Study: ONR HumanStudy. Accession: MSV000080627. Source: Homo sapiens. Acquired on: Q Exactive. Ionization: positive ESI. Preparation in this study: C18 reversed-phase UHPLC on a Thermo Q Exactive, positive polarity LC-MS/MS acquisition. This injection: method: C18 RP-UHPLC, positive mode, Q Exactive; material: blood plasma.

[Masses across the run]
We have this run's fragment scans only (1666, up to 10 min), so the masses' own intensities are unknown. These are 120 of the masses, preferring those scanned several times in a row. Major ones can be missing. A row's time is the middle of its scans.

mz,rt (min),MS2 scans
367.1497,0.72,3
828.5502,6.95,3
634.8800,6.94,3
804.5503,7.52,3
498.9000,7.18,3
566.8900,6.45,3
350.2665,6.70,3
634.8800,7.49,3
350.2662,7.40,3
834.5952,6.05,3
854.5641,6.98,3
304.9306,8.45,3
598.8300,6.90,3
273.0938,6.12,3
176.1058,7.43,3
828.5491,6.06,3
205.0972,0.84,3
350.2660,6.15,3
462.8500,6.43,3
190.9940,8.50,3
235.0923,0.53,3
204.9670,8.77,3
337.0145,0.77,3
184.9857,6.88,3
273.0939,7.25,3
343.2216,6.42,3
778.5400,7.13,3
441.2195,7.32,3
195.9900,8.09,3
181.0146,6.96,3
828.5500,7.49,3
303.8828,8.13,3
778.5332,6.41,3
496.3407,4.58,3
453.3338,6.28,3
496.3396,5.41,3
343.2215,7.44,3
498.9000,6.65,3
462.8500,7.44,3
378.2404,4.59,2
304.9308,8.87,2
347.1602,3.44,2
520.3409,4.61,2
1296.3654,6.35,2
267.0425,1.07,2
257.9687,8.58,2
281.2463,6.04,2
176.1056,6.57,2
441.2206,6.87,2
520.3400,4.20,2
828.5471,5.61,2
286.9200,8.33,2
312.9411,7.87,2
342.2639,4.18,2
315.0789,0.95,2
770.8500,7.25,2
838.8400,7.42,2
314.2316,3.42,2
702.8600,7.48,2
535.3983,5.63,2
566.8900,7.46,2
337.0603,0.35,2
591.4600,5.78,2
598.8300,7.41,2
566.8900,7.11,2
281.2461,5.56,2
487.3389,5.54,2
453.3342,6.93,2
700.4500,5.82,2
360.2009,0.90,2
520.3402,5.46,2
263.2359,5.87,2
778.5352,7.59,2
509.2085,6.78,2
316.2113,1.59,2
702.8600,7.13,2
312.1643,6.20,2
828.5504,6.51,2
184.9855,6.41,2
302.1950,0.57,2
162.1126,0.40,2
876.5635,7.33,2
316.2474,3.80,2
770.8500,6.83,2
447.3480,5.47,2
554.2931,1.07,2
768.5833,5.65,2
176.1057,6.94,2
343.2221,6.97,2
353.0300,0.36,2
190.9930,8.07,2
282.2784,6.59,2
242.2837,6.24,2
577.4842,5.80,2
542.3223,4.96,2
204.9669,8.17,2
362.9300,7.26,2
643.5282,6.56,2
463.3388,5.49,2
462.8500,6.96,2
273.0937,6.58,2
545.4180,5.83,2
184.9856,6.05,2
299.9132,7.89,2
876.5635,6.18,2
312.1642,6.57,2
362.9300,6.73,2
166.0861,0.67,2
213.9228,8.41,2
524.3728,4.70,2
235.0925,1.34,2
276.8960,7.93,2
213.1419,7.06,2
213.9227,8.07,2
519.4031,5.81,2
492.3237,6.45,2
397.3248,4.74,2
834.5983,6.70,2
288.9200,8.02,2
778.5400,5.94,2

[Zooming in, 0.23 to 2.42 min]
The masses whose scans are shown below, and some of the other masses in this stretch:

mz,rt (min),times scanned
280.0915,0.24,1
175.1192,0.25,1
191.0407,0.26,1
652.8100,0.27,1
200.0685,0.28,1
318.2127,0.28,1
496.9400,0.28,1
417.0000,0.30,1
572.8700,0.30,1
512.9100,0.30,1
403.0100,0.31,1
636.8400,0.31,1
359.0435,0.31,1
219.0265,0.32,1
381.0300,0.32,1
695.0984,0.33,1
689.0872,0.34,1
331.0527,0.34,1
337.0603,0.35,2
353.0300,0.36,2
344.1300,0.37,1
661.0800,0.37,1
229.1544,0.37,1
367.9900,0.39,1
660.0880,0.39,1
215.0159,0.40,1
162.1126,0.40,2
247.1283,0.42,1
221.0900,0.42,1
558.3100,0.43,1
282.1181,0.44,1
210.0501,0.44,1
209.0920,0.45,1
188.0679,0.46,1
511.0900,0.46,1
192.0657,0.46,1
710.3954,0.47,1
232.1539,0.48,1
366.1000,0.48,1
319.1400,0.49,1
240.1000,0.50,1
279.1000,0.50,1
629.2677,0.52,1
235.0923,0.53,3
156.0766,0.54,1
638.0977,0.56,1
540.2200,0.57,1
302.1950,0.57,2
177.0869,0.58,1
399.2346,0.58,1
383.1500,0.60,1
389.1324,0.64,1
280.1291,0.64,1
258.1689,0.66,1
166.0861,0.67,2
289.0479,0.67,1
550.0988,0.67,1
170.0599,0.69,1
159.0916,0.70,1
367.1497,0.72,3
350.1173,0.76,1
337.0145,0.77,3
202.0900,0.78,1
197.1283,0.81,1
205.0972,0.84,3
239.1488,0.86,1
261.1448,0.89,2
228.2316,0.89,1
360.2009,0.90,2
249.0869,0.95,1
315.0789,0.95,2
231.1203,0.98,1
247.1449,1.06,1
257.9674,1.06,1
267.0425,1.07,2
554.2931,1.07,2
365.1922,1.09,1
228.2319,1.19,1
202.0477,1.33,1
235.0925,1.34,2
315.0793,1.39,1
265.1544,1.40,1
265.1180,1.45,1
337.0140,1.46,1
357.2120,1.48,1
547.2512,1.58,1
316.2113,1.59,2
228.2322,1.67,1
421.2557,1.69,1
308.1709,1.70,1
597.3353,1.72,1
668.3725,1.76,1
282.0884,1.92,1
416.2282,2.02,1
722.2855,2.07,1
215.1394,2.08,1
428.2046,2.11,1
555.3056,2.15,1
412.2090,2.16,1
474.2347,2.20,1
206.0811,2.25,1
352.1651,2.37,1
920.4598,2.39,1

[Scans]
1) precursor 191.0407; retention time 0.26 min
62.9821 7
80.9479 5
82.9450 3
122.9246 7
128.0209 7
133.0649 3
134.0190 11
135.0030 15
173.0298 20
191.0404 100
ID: Mass differences fit H2O to 173.0298. No formula scored well. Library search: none.

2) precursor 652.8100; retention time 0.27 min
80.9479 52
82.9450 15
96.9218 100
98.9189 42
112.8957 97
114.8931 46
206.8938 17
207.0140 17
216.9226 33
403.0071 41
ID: Likely inorganic or metal-containing ion. Estimated probability 0.80.

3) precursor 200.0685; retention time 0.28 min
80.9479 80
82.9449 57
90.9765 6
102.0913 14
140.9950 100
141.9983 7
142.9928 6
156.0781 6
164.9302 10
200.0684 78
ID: Ion formula C7H15KNO3+; adduct and structure open. This ion alone may not settle the call.

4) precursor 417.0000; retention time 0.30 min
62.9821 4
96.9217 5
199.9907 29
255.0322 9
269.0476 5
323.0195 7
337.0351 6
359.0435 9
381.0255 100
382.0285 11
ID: Mass differences fit HCl to 381.0255. Tentative formulas, best first: C19H15BrClN2O2+, score 0.19. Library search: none.

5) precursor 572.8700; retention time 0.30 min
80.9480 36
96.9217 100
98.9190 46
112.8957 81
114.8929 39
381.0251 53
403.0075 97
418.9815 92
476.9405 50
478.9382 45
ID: Likely inorganic or metal-containing ion. Estimated probability 0.80.

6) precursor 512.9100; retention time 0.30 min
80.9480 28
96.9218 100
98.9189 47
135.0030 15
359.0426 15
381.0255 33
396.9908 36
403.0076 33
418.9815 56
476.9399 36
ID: Likely inorganic or metal-containing ion. Estimated probability 0.80.

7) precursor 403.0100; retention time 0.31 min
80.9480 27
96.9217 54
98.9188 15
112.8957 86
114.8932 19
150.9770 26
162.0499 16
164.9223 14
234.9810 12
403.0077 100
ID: Likely inorganic or metal-containing ion. Estimated probability 0.80.

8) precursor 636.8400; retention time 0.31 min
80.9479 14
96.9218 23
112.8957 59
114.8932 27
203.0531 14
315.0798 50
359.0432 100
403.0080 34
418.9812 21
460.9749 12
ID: Likely inorganic or metal-containing ion. This scan alone may not settle the call. Estimated probability 0.78.

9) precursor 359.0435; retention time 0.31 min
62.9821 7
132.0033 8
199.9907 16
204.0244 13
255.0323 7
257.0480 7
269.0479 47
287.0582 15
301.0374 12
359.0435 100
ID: Tentative formulas, best first: C15H11N4O5S+, score 0.31. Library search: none.

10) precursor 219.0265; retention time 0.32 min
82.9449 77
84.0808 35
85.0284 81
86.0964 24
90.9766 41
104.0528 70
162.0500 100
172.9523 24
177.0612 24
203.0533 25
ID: Fragments with one fitting formula: 85.0284 C4H5O2+. No formula scored well. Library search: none.

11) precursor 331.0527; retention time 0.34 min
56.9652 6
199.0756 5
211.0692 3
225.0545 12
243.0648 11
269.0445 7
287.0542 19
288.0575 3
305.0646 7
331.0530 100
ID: Ion formula probably C10H16KN2O8+. This ion alone may not settle the call.

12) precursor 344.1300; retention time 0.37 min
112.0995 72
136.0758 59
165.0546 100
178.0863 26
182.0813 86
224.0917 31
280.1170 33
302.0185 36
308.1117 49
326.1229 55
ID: No formula scored well. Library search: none.

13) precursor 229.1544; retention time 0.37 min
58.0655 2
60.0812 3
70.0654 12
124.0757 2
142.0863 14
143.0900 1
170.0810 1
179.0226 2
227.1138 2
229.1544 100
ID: [M]+ of C11H21N2O3; best candidate, uncertain: Tmap, CC(C(=O)N1CCCC1C(=O)[O-])[N+](C)(C)C. Estimated probability 0.69. Class: Carboxylic acids and derivatives.
Peaks: m/z 58.0655 C3H8N+ (loss of C8H13NO3) | m/z 60.0812 C3H10N+ (loss of C8H11NO3) | m/z 70.0654 C4H8N+ (loss of C7H13NO3) | m/z 124.0757 C7H10NO+ (loss of C4H11NO2) | m/z 142.0863 C7H12NO2+ (loss of C4H9NO) | m/z 170.0810 C8H12NO3+ (loss of C3H9N) | m/z 229.1544 precursor
Chance of each structure for C11H20N2O3 [M]+: Tmap, CC(C(=O)N1CCCC1C(=O)[O-])[N+](C)(C)C, p=0.69 | other, p=0.31

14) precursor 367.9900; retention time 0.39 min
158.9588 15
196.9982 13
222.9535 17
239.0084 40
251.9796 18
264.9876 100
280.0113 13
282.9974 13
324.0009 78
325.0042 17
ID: Likely metal adduct ion. Estimated probability 0.78.

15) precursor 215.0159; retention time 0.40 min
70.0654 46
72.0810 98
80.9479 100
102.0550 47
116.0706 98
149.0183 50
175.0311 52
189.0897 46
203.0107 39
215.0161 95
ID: No formula scored well. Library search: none.

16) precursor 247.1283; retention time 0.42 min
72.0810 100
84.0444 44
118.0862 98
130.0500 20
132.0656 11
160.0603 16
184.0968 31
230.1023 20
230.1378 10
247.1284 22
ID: [M+H]+ of C10H18N2O5; best candidate, uncertain: gamma-glutamylvaline, CC(C)C(NC(=O)CCC(N)C(=O)O)C(=O)O. Estimated probability 0.69. Class: Carboxylic acids and derivatives.
Peaks: m/z 72.0810 C4H10N+ (loss of C6H9NO5) | m/z 84.0444 C4H6NO+ (loss of C6H13NO4) | m/z 118.0862 C5H12NO2+ (loss of C5H7NO3) | m/z 130.0500 C5H8NO3+ (loss of C5H11NO2) | m/z 132.0656 C5H10NO3+ (loss of C5H9NO2) | m/z 160.0603 C6H10NO4+ (loss of C4H9NO) | m/z 184.0968 C9H14NO3+ (loss of CH5NO2) | m/z 230.1023 C10H16NO5+ (loss of NH3) | m/z 247.1284 precursor
Chance of each structure for C10H18N2O5 [M+H]+: gamma-glutamylvaline, CC(C)C(NC(=O)CCC(N)C(=O)O)C(=O)O, p=0.69 | 2-amino-5-[[(1S)-1-carboxybutyl]amino]-5-oxopentanoic acid, CCCC(NC(=O)CCC(N)C(=O)O)C(=O)O, p=0.04 | other, p=0.27

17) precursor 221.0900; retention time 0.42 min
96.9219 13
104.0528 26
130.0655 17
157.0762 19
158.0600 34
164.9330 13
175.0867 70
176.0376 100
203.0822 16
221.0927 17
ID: Likely formula C11H12N2O3 ([M+H]+, ion C11H13N2O3+). This scan alone may not settle the call. Estimated probability 0.76.
Peaks: m/z 130.0655 C9H8N+ (loss of C2H5NO3) | m/z 157.0762 C10H9N2+ (loss of CH2O2 + H2O) | m/z 158.0600 C10H8NO+ (loss of CH5NO2) | m/z 175.0867 C10H11N2O+ (loss of CH2O2) | m/z 203.0822 C11H11N2O2+ (loss of H2O) | m/z 221.0927 precursor
Chance of each structure for C11H12N2O3 [M+H]+: Oxindolylalanine, NC(CC1C(=O)Nc2ccccc21)C(=O)O, p=0.31 | O=CC1CC2(O)c3ccccc3NC2(O)N1, p=0.05 | other, p=0.64

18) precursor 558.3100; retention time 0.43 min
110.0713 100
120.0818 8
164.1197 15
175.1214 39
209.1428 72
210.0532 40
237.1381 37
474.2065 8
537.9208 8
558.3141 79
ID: Fragments with one fitting formula: 120.0818 C8H10N+. No formula scored well. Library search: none.

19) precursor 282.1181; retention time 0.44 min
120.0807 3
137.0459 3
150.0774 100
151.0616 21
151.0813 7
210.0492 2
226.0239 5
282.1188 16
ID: Ion formula probably C11H16N5O4+. Estimated probability 0.83. Class: Purine nucleosides.
Peaks: m/z 150.0774 C6H8N5+ (loss of C5H8O4) | m/z 151.0616 C6H7N4O+ (loss of C5H9NO3) | m/z 282.1188 precursor

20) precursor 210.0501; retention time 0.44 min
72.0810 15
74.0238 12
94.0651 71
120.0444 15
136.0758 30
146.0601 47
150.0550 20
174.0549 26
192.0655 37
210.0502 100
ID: Fragments with one fitting formula: 74.0238 C2H4NO2+. No formula scored well. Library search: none.

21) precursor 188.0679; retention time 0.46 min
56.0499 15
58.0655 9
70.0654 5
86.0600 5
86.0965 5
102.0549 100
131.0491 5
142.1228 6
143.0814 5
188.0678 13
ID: Ion formula probably C9H11NNaO2+. This spectrum alone may not be enough to confirm it. Estimated probability 0.72.
Peaks: m/z 56.0499 C3H6N+ (loss of C6H5NaO2) | m/z 58.0655 C3H8N+ (loss of C6H3NaO2) | m/z 70.0654 C4H8N+ (loss of C5H3NaO2) | m/z 86.0600 C4H8NO+ (loss of C5H3NaO) | m/z 102.0549 C4H8NO2+ (loss of C5H3Na) | m/z 131.0491 C9H7O+ | m/z 188.0678 precursor
Chance of each structure for C9H11NO2 [M+Na]+: Phenylalanine, NC(Cc1ccccc1)C(=O)O, p=0.29 | 3-amino-3-phenylpropionic acid, NC(CC(=O)O)c1ccccc1, p=0.10 | other, p=0.61

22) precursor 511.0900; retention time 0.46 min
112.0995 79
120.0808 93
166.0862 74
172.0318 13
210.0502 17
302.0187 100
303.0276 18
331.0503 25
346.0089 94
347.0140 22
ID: Fragments with one fitting formula: 120.0808 C8H10N+. No formula scored well. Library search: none.

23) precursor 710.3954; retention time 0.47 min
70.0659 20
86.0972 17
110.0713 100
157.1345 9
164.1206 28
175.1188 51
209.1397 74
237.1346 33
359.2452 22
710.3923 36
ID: Fragments with one fitting formula: 157.1345 C8H17N2O+, 86.0972 C5H12N+, 70.0659 C4H8N+. No formula scored well. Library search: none.

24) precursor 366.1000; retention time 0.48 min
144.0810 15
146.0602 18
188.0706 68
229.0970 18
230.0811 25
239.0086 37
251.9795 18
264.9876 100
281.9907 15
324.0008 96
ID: Likely metal adduct ion. Estimated probability 0.51.

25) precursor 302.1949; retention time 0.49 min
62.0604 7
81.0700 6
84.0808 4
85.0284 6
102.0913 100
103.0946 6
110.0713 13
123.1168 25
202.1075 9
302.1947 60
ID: [M+H]+ of C15H27NO5; best candidate, uncertain: CC1(C)CC(OC(=O)CCC(=O)O)CC(C)(C)N1CCO. Estimated probability 0.63.
Peaks: m/z 62.0604 C2H8NO+ | m/z 81.0700 C6H9+ | m/z 85.0284 C4H5O2+ | m/z 102.0913 C5H12NO+ | m/z 123.1168 C9H15+ (loss of C6H13NO5) | m/z 202.1075 C9H16NO4+ (loss of C6H12O) | m/z 302.1947 precursor
Chance of each structure for C15H27NO5 [M+H]+: CC1(C)CC(OC(=O)CCC(=O)O)CC(C)(C)N1CCO, p=0.63 | CC1(C)CC(O)CC(C)(C)N1CCOC(=O)CCC(=O)O, p=0.05 | CCON1C(C)(C)CC(OC(=O)CCC(=O)O)CC1(C)C, p=0.04 | CC(O)N1C(C)(C)CC(OC(=O)CCC(=O)O)CC1(C)C, p=0.03 | other, p=0.25

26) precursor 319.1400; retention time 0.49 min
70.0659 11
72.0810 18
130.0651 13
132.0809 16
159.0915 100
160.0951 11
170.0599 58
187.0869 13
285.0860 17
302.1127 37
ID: Likely Trp-Asn, NC(=O)CC(NC(=O)C(N)Cc1c[nH]c2ccccc12)C(=O)O or a close isomer (C15H18N4O4, [M+H]+). Estimated probability 0.76. Class: Carboxylic acids and derivatives.
Peaks: m/z 70.0659 C4H8N+ | m/z 72.0810 C4H10N+ | m/z 130.0651 C9H8N+ (loss of C6H11N3O4) | m/z 132.0809 C9H10N+ (loss of C6H9N3O4) | m/z 159.0915 C10H11N2+ (loss of C5H8N2O4) | m/z 170.0599 C11H8NO+ (loss of C4H11N3O3) | m/z 187.0869 C11H11N2O+ (loss of C4H8N2O3) | m/z 302.1127 C15H16N3O4+ (loss of NH3)

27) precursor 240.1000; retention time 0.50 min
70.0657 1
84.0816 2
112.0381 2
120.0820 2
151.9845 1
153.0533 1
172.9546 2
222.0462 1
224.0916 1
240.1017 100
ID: Ion formula probably C8H19NO5P+. This ion alone may not settle the call. Estimated probability 0.61.
Peaks: m/z 70.0657 C4H8N+ (loss of C4H11O5P) | m/z 84.0816 C5H10N+ (loss of C3H9O5P) | m/z 112.0381 C5H6NO2+ | m/z 120.0820 C8H10N+ | m/z 240.1017 precursor

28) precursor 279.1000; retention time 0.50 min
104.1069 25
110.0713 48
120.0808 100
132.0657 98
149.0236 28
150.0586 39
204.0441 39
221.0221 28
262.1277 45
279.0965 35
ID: [M+H]+ of C10H18N2O5S; best candidate, uncertain: gamma-Glutamylmethionine, CSCCC(NC(=O)CCC(N)C(=O)O)C(=O)O. Estimated probability 0.59. Class: Carboxylic acids and derivatives. This scan alone may not settle the call.
Peaks: m/z 104.1069 C5H14NO+ (loss of C5H5NO4S) | m/z 120.0808 C8H10N+ | m/z 132.0657 C5H10NO3+ (loss of C5H9NO2S) | m/z 149.0236 C8H5O3+ | m/z 150.0586 C5H12NO2S+ (loss of C5H7NO3) | m/z 221.0221 C6H9N2O5S+ (loss of C4H10)
Chance of each structure for C10H18N2O5S [M+H]+: gamma-Glutamylmethionine, CSCCC(NC(=O)CCC(N)C(=O)O)C(=O)O, p=0.59 | other, p=0.41

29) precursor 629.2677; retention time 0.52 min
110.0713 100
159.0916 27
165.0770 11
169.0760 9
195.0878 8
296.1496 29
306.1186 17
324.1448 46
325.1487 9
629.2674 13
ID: Likely formula C28H36N8O9 ([M+H]+, ion C28H37N8O9+). Estimated probability 0.97. Class: Polypeptides.
Peaks: m/z 110.0713 C5H8N3+ | m/z 159.0916 C10H11N2+ | m/z 169.0760 C11H9N2+ | m/z 629.2674 precursor
Chance of each structure for C28H36N8O9 [M+H]+: CC(NC(=O)C(CO)NC(=O)C(CCC(=O)O)NC(=O)C(Cc1c[nH]c2ccccc12)NC(=O)C(N)Cc1cnc[nH]1)C(=O)O (in silico), p=0.18 | other, p=0.82

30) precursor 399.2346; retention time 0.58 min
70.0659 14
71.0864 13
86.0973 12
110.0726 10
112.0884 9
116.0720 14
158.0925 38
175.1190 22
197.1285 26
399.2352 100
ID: Likely formula C17H30N6O5 ([M+H]+, ion C17H31N6O5+). Estimated probability 0.91. Class: Polypeptides.
Peaks: m/z 70.0659 C4H8N+ | m/z 71.0864 C5H11+ | m/z 86.0973 C5H12N+ | m/z 158.0925 C6H12N3O2+ | m/z 175.1190 C6H15N4O2+ | m/z 197.1285 C10H17N2O2+ | m/z 399.2352 precursor
Chance of each structure for C17H30N6O5 [M+H]+: Pyroglutamylisoleucylarginine, CCC(C)C(NC(=O)C1CCC(=O)N1)C(=O)NC(CCCN=C(N)N)C(=O)O, p=0.21 | CC(C)CC(NC(=O)C1CCC(=O)N1)C(=O)NC(CCCN=C(N)N)C(=O)O, p=0.13 | other, p=0.66

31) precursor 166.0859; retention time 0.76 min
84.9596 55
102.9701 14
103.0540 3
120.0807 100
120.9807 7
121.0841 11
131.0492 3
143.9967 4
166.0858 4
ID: Likely formula C9H11NO2 ([M+H]+, ion C9H12NO2+). Estimated probability 0.98.
Peaks: m/z 120.0807 C8H10N+ (loss of CH2O2) | m/z 166.0858 precursor
Chance of each structure for C9H11NO2 [M+H]+: Phenylalanine, NC(Cc1ccccc1)C(=O)O, p=0.42 | other, p=0.58

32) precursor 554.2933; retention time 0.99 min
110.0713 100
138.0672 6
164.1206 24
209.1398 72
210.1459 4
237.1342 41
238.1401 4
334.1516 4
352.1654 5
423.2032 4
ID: Likely formula C24H39N7O8 ([M+H]+, ion C24H40N7O8+). Estimated probability 0.92.
Peaks: m/z 110.0713 C5H8N3+

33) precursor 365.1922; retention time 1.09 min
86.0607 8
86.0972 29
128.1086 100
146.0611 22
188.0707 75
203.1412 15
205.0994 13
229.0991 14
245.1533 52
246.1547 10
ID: Mass differences fit C6H10O5 to 203.1412. Fragments with one fitting formula: 86.0972 C5H12N+, 86.0607 C4H8NO+. No formula scored well. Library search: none.

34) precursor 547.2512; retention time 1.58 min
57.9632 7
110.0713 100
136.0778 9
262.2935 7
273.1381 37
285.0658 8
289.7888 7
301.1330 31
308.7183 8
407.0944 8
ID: Likely formula C25H34N6O8 ([M+H]+, ion C25H35N6O8+). Estimated probability 0.94. Class: Polypeptides.
Peaks: m/z 110.0713 C5H8N3+ | m/z 301.1330 C8H21N4O8+ | m/z 407.0944 C15H15N6O8+ (loss of C10H20)

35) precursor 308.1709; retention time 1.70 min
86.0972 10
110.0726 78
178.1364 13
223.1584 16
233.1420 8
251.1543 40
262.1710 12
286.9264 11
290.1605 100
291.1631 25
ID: Likely formula C14H21N5O3 ([M+H]+, ion C14H22N5O3+). Estimated probability 0.93. Class: Carboxylic acids and derivatives.
Peaks: m/z 86.0972 C5H12N+ | m/z 290.1605 C14H20N5O2+ (loss of H2O)
Chance of each structure for C14H21N5O3 [M+H]+: CC(C)CC1NC(=O)CNC(=O)C(Cc2cnc[nH]2)NC1=O (in silico), p=0.11 | CC(C)CC1NC(=O)C(Cc2cnc[nH]2)NC(=O)CNC1=O (in silico), p=0.09 | other, p=0.80

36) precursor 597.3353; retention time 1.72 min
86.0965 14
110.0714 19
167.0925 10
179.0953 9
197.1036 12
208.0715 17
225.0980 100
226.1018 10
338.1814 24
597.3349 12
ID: Likely formula C26H44N8O8 ([M+H]+, ion C26H45N8O8+). Estimated probability 0.92. Class: Polypeptides.
Peaks: m/z 86.0965 C5H12N+ | m/z 110.0714 C5H8N3+ | m/z 197.1036 C8H13N4O2+ | m/z 208.0715 C9H10N3O3+ | m/z 597.3349 precursor

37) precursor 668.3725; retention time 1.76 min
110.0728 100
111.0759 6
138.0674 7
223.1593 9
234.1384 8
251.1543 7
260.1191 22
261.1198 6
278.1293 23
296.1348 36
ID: Likely formula C29H49N9O9 ([M+H]+, ion C29H50N9O9+). Estimated probability 0.93. Class: Polypeptides.
Peaks: m/z 251.1543 C17H19N2+ | m/z 278.1293 C17H16N3O+

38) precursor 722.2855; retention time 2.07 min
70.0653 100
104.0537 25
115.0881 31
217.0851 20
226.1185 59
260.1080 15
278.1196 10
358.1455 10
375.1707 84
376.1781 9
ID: Likely formula C28H47N7O11S2 ([M+H]+, ion C28H48N7O11S2+). Estimated probability 0.95. Class: Polypeptides.
Peaks: m/z 70.0653 C4H8N+ | m/z 104.0537 C4H10NS+ | m/z 226.1185 C10H16N3O3+

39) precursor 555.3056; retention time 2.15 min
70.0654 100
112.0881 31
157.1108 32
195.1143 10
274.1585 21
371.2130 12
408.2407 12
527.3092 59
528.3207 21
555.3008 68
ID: Likely formula C27H38N8O5 ([M+H]+, ion C27H39N8O5+). Estimated probability 0.97.
Peaks: m/z 70.0654 C4H8N+ | m/z 195.1143 C10H15N2O2+ | m/z 274.1585 C20H20N+ | m/z 408.2407 C23H30N5O2+ (loss of C4H9N3O3) | m/z 527.3092 C26H39N8O4+ (loss of CO) | m/z 555.3008 precursor
Chance of each structure: NC(N)=NCCCC(N)C(=O)N1CCCC1C(=O)N1CCCC1C(=O)NCC(=O)NC(Cc1ccccc1)C(=O)O as [M+H-H2O]+, p=0.06 | N=C(N)NCCCC1NC(=O)C2CCCN2C(=O)C(Cc2ccccc2)NC(=O)CNC(=O)C2CCCN2C1=O as [M+H]+ (in silico), p=0.06 | N=C(N)NCCCC(N)C(=O)N1CCCC1C(=O)N1CCCC1C(=O)NC(Cc1c[nH]c2ccccc12)C(=O)O as [M+H]+ (in silico), p=0.03 | other, p=0.85

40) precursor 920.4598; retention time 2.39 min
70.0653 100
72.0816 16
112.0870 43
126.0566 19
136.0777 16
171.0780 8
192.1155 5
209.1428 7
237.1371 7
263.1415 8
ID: Ion formula C44H62N11O11+; adduct and structure open. Estimated probability 0.97. Class: Polypeptides.
Peaks: m/z 70.0653 C4H8N+ | m/z 72.0816 C4H10N+ | m/z 112.0870 C5H10N3+ | m/z 237.1371 C16H17N2+

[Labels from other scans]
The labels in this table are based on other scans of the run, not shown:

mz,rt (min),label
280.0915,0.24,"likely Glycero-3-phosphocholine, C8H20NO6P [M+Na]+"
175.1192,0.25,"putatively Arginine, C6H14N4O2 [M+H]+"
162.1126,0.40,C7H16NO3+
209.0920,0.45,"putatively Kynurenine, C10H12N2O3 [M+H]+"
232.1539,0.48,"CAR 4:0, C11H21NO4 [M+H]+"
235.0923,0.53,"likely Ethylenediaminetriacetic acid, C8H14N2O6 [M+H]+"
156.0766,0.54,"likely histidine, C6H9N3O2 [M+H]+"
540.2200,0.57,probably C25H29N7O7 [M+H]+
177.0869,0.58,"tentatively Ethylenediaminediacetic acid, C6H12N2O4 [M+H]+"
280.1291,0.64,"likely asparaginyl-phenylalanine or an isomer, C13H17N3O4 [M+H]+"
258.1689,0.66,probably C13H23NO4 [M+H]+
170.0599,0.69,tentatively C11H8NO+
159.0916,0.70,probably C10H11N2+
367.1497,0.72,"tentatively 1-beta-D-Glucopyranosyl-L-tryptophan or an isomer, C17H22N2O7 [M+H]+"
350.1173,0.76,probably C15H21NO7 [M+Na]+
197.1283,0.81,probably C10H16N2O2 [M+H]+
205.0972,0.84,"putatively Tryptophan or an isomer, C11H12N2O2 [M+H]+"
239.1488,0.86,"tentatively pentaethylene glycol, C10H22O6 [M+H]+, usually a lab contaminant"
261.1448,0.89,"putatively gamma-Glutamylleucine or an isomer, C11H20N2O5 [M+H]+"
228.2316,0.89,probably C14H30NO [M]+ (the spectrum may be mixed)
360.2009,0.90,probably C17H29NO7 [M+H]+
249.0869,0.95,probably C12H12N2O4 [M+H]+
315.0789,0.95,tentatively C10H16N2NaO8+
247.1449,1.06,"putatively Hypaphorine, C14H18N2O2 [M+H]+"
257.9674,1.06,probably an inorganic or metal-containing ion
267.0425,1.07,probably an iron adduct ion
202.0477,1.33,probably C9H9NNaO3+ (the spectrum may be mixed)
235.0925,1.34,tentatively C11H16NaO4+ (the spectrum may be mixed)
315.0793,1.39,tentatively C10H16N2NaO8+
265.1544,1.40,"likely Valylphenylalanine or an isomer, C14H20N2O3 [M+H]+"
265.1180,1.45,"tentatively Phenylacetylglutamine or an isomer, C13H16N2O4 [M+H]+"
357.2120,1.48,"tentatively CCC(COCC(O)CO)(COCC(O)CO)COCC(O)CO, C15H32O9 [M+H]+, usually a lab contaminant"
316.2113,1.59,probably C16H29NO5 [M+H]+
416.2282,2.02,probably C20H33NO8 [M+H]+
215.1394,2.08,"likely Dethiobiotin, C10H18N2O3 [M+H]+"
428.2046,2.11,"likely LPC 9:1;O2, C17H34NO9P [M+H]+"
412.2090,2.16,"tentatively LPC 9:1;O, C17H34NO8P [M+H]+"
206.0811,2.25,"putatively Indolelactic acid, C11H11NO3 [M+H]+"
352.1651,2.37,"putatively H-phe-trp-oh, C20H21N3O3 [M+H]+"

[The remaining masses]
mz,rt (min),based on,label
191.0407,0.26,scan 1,unknown
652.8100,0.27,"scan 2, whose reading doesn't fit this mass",unknown
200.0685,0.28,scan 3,probably C7H15KNO3+
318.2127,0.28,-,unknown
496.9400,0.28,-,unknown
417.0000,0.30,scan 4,unknown
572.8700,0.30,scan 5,probably an inorganic or metal-containing ion
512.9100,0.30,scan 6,probably an inorganic or metal-containing ion
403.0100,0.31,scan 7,probably an inorganic or metal-containing ion
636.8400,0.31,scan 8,probably an inorganic or metal-containing ion
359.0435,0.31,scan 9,unknown
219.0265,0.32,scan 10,unknown
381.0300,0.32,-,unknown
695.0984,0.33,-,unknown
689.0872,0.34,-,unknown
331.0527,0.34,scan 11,tentatively C10H16KN2O8+
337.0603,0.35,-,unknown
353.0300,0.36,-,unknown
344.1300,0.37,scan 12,unknown
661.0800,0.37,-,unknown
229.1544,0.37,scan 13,"tentatively Tmap, C11H21N2O3 [M]+"
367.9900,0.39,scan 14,probably a metal adduct ion
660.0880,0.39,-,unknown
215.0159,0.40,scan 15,unknown
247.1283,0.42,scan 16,"tentatively gamma-glutamylvaline, C10H18N2O5 [M+H]+"
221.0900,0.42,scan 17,probably C11H12N2O3 [M+H]+
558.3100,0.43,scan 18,unknown
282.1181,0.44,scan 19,tentatively C11H16N5O4+
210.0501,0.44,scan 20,unknown
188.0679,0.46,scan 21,tentatively C9H11NNaO2+
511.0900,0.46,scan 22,unknown
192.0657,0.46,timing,probably [M+H-NH3]+ of the molecule that gives 209.0920 (putatively Kynurenine)
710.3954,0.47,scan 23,unknown
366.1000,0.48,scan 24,probably a metal adduct ion
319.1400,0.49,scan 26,"likely Trp-Asn or an isomer, C15H18N4O4 [M+H]+"
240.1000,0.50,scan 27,tentatively C8H19NO5P+
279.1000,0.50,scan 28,"tentatively gamma-Glutamylmethionine, C10H18N2O5S [M+H]+"
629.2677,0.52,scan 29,probably C28H36N8O9 [M+H]+
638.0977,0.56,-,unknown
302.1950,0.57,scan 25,"tentatively CC1(C)CC(OC(=O)CCC(=O)O)CC(C)(C)N1CCO, C15H27NO5 [M+H]+, usually a lab contaminant"
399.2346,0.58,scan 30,probably C17H30N6O5 [M+H]+
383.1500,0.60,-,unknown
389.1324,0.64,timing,probably [M+Na]+ of the molecule that gives 367.1497 (tentatively 1-beta-D-Glucopyranosyl-L-tryptophan or an isomer)
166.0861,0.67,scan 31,probably C9H11NO2 [M+H]+
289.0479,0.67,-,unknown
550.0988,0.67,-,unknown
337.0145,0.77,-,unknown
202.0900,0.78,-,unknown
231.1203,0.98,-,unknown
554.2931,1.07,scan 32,probably C24H39N7O8 [M+H]+
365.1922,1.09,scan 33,unknown
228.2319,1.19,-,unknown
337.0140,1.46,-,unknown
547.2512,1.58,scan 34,probably C25H34N6O8 [M+H]+
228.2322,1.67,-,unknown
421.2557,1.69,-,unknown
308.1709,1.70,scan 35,probably C14H21N5O3 [M+H]+
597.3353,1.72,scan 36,probably C26H44N8O8 [M+H]+
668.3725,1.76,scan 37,probably C29H49N9O9 [M+H]+
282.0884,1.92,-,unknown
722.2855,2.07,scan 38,probably C28H47N7O11S2 [M+H]+
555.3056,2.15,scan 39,probably C27H38N8O5 [M+H]+
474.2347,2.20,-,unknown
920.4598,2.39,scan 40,C44H62N11O11+

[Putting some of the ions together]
- At 0.45 min, 2 masses probably come from one molecule, putatively Kynurenine (C10H12N2O3): 209.0920 [M+H]+ and 192.0657 [M+H-NH3]+.
- At 0.72 min, 2 masses probably come from one molecule, tentatively 1-beta-D-Glucopyranosyl-L-tryptophan or an isomer (C17H22N2O7): 367.1497 [M+H]+ and 389.1324 [M+Na]+.